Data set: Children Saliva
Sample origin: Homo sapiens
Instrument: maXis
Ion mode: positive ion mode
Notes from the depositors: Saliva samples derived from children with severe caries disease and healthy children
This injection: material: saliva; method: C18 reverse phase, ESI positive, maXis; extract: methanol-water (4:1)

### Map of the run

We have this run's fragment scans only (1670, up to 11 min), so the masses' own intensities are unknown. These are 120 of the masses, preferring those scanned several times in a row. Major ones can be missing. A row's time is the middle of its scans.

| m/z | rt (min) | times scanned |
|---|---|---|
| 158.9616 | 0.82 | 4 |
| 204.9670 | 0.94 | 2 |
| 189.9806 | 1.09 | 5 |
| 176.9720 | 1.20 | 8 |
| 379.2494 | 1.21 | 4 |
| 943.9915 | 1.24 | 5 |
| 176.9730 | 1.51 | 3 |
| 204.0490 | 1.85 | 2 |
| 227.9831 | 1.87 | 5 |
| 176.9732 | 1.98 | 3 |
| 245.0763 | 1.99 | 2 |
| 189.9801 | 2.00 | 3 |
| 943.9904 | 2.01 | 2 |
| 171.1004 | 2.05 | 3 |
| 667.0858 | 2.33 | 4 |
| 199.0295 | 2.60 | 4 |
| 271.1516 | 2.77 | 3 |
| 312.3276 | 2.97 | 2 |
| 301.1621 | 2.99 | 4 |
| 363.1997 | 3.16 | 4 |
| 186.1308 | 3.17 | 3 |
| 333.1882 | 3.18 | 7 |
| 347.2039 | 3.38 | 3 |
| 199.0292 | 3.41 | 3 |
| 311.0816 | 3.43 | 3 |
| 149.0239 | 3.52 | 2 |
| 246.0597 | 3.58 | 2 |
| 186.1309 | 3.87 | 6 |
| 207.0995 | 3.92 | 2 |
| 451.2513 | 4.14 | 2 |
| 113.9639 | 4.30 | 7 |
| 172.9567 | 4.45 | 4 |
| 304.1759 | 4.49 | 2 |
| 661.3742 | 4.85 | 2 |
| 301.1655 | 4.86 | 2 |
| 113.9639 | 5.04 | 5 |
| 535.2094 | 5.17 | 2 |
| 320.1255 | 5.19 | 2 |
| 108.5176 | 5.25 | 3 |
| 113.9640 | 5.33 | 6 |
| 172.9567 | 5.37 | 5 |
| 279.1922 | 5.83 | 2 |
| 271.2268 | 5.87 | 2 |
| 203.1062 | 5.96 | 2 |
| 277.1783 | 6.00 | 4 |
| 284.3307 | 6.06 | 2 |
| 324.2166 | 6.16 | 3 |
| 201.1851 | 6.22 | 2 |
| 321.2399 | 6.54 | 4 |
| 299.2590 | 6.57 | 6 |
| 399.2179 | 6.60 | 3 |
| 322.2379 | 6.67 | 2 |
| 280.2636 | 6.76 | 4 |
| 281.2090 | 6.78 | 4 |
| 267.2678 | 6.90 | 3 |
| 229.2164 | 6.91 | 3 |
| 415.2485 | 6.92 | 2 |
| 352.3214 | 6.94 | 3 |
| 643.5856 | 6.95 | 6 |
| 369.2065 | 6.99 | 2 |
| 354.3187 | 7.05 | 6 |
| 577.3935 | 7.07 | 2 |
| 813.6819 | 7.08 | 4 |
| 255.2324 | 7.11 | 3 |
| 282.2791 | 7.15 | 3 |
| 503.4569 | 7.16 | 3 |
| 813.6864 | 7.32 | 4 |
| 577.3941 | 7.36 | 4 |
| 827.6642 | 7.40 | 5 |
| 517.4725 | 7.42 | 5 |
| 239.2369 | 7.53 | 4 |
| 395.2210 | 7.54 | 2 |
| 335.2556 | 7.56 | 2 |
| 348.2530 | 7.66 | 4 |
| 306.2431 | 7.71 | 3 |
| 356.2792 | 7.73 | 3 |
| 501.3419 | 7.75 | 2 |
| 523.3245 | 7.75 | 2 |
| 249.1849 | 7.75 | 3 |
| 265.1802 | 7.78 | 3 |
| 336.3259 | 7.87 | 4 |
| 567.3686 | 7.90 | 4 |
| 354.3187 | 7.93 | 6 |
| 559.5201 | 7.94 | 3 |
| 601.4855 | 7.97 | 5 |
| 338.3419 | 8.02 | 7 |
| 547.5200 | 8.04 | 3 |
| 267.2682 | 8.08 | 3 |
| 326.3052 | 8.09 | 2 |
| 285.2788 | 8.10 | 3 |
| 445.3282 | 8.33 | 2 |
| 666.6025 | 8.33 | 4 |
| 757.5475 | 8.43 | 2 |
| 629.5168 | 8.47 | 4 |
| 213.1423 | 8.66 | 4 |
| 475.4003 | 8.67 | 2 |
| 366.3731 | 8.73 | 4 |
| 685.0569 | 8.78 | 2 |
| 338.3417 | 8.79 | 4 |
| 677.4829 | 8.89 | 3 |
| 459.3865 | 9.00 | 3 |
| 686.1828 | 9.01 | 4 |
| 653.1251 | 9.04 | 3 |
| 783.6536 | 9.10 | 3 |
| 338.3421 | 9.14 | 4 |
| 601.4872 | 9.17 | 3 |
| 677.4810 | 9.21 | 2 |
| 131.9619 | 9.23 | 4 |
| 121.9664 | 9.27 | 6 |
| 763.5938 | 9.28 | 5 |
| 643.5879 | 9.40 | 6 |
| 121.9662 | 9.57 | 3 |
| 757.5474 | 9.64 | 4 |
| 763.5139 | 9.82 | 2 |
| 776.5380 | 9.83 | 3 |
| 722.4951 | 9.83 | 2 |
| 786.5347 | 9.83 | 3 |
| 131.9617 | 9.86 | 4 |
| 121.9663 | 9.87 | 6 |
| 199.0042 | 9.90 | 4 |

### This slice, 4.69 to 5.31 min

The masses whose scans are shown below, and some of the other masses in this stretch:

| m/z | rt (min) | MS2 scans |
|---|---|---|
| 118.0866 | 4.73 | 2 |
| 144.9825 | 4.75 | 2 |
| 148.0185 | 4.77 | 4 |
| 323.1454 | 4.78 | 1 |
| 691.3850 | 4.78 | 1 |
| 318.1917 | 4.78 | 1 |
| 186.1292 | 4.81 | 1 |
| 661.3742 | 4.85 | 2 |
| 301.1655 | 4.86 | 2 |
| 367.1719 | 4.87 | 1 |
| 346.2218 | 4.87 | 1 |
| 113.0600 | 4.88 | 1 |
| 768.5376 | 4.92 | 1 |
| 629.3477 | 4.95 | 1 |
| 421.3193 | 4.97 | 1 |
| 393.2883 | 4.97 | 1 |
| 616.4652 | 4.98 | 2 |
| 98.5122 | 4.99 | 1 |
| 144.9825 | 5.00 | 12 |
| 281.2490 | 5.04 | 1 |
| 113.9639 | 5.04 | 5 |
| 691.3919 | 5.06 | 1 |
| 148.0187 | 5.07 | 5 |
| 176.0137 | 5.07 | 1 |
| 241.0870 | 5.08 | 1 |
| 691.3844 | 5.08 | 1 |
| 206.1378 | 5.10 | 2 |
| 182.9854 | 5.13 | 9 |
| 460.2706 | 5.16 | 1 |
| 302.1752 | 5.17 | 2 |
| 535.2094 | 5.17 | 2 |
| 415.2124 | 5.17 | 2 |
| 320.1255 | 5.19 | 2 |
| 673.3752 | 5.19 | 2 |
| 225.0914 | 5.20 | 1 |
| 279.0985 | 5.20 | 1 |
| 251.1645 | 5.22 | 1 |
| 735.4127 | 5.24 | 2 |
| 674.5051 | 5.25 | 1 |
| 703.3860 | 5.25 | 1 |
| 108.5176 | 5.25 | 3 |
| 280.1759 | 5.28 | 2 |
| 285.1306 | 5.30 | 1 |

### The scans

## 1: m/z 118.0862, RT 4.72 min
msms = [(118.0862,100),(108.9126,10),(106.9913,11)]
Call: Best ion formula, uncertain: C5H12NO2+. A better scan would help confirm this.

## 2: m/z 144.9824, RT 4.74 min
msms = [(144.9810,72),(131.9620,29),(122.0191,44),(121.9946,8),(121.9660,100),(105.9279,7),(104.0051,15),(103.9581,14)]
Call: Likely iron adduct ion: FeC3H7NO2+. A better scan would help confirm this. Confidence 0.94.

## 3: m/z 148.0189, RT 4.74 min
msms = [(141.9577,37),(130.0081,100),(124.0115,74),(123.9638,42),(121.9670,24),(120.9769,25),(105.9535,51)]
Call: Likely inorganic or metal-containing ion. A better scan would help confirm this. Confidence 0.73.

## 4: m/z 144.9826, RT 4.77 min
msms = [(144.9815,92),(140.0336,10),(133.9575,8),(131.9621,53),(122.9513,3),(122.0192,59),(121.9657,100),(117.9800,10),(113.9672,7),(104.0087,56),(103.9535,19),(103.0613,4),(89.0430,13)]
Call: Likely iron adduct ion: FeC3H7NO2+. A better scan would help confirm this. Confidence 0.94.

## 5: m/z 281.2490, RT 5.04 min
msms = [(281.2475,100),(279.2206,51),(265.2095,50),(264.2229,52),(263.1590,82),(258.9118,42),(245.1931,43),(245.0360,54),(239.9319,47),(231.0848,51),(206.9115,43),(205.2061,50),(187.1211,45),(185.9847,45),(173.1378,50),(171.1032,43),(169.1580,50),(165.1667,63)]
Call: Neutral losses: NH3 to 264.2229.

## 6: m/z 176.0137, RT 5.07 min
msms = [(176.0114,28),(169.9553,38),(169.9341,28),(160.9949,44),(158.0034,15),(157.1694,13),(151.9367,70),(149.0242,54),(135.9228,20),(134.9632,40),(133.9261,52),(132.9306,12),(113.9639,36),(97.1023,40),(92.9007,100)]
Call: Neutral losses: H2O to 158.0034.

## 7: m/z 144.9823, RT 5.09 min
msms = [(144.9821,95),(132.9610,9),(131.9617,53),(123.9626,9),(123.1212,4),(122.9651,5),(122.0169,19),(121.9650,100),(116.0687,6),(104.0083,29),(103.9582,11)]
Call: Likely iron adduct ion: FeC3H7NO2+. A better scan would help confirm this. Confidence 0.94.

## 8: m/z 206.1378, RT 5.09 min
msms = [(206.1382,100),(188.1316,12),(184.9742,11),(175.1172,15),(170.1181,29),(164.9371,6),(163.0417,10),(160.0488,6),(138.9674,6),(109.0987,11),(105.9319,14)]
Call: The ion is C9H20NO4+. A better scan would help confirm this.

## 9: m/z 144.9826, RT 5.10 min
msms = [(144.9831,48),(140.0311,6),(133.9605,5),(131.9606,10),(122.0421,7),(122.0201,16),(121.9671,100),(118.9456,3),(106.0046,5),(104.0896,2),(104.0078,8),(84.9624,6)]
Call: Likely iron adduct ion: FeC3H7NO2+. A better scan would help confirm this. Confidence 0.94.

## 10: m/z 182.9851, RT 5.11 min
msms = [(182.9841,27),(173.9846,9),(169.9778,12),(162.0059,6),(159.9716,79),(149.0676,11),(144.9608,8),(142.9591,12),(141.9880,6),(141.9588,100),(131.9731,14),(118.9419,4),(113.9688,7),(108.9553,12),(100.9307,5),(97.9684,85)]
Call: Likely inorganic or metal-containing ion. Confidence 0.80.

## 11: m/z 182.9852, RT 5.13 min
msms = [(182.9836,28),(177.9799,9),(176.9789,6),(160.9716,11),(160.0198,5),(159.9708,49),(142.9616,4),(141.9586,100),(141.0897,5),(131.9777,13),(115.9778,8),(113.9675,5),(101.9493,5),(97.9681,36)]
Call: Likely inorganic or metal-containing ion. Confidence 0.80.

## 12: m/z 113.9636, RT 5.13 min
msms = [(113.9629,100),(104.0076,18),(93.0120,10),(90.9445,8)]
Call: Likely inorganic or metal-containing ion. A better scan would help confirm this. Confidence 0.61.

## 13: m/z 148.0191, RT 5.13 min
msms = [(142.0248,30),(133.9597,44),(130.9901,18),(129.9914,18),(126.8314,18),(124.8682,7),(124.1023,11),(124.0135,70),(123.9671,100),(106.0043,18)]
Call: Likely inorganic or metal-containing ion. A better scan would help confirm this. Confidence 0.76.

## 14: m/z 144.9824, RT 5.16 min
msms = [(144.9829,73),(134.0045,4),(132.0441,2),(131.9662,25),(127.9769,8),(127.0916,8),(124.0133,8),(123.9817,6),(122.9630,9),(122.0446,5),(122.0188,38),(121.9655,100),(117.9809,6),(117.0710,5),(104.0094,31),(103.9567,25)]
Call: Likely iron adduct ion: FeC3H7NO2+. Confidence 0.96.

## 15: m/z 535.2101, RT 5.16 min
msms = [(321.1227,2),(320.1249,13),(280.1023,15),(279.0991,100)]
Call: The ion is C32H32NaO6+. Confidence 0.96.
Peak formulas, by exact mass:
- m/z 279.0991 C16H16NaO3+

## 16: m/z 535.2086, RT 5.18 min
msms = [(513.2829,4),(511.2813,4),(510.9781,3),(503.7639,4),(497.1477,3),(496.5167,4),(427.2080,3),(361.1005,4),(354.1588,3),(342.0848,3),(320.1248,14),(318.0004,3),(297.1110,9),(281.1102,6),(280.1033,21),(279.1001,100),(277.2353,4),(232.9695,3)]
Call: The ion is C32H32NaO6+. A better scan would help confirm this. Confidence 0.94.

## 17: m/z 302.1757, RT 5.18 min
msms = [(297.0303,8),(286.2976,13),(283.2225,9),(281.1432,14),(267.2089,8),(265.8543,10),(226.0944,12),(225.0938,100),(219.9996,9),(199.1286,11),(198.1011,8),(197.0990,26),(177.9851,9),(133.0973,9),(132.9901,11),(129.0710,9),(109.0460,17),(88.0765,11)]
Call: Best ion formula, uncertain: C18H24NO3+. Some main peaks are unassigned, so the spectrum may be mixed.

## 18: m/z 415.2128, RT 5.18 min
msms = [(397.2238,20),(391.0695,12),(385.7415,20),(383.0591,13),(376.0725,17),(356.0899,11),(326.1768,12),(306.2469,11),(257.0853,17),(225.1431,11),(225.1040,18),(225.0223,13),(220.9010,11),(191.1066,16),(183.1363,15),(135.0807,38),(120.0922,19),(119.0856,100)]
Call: Best ion formula, uncertain: C24H31O6+.

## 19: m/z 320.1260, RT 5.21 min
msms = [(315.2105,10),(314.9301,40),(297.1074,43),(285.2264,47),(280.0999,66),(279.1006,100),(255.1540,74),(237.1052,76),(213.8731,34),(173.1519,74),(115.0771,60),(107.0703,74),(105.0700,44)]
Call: Small ions: 107.0703 C4H11O3+, 105.0700 C8H9+.

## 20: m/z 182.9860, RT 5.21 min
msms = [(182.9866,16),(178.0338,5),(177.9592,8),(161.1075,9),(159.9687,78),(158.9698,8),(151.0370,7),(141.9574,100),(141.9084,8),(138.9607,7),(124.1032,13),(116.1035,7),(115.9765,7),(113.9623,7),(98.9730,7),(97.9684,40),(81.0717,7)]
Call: Likely iron adduct ion: FeC5H7N2O2+. Confidence 0.70.

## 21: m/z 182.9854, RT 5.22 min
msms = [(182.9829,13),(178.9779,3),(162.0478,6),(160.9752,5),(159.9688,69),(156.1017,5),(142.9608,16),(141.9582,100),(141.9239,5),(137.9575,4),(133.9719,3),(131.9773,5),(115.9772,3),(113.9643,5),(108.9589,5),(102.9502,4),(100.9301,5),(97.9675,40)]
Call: Likely inorganic or metal-containing ion. Confidence 0.80.

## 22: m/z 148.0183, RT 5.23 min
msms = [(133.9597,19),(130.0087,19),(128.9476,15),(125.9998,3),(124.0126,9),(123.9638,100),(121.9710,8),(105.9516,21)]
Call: Likely inorganic or metal-containing ion. Confidence 0.80.

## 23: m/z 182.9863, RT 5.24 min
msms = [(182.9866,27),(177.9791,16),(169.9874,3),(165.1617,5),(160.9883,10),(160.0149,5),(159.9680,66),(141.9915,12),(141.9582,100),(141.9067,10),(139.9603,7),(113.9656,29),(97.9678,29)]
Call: Likely inorganic or metal-containing ion. Confidence 0.80.

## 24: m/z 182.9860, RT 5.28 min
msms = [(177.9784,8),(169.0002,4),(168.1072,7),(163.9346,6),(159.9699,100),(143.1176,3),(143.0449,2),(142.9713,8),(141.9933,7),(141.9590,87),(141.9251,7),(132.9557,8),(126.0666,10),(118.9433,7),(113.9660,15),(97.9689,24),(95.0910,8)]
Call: Likely inorganic or metal-containing ion. Confidence 0.80.

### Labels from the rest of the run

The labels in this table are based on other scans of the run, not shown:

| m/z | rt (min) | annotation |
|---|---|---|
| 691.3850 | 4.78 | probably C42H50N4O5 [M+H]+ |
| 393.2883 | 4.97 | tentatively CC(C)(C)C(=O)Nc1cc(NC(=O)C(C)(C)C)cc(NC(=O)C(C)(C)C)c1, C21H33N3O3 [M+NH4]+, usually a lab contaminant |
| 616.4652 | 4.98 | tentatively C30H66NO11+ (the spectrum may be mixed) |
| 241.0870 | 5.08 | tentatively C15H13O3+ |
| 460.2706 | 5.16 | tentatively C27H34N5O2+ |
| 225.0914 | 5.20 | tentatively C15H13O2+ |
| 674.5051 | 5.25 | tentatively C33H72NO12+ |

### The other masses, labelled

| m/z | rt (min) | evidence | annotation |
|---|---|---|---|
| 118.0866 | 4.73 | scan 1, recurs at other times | tentatively C5H12NO2+ (perhaps background, or a peak's tail) |
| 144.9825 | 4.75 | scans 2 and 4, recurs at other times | probably an iron adduct ion (perhaps background, or a peak's tail) |
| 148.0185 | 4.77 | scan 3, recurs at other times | probably an inorganic or metal-containing ion (perhaps background, or a peak's tail) |
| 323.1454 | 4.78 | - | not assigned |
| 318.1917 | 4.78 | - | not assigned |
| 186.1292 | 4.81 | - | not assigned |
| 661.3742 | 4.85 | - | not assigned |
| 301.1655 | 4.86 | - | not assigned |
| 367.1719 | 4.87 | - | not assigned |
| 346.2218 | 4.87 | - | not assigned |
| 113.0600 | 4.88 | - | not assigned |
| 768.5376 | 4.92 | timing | probably [2M+NH4]+ of the molecule that gives 393.2883 (C21H33N3O3), usually a lab contaminant |
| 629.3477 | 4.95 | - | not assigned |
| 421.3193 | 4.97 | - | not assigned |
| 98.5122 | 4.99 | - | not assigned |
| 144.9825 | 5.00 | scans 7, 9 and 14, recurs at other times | probably an iron adduct ion (perhaps background, or a peak's tail) |
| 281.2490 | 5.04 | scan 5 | not assigned |
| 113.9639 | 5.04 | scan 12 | probably an inorganic or metal-containing ion |
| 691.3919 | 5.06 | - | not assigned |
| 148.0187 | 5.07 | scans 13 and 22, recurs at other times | probably an inorganic or metal-containing ion (perhaps background, or a peak's tail) |
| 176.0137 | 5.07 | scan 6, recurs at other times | not assigned (perhaps background, or a peak's tail) |
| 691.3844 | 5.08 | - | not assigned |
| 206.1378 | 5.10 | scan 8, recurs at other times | probably C9H20NO4+ (perhaps background, or a peak's tail) |
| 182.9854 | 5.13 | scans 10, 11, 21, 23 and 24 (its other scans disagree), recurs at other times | probably an inorganic or metal-containing ion (perhaps background, or a peak's tail) |
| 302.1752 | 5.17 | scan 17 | tentatively C18H24NO3+ (the spectrum may be mixed) |
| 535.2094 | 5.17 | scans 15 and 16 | C32H32NaO6+ |
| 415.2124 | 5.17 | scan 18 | tentatively C24H31O6+ |
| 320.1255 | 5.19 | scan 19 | not assigned |
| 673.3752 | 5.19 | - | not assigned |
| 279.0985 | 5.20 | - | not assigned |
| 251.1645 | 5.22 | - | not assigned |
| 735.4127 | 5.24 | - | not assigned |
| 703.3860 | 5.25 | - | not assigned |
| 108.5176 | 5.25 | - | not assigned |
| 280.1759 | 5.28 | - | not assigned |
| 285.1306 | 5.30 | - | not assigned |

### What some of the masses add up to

- At 4.97 min, 2 masses probably come from one molecule, tentatively CC(C)(C)C(=O)Nc1cc(NC(=O)C(C)(C)C)cc(NC(=O)C(C)(C)C)c1 (C21H33N3O3), usually a lab contaminant: 393.2883 [M+NH4]+ and 768.5376 [2M+NH4]+.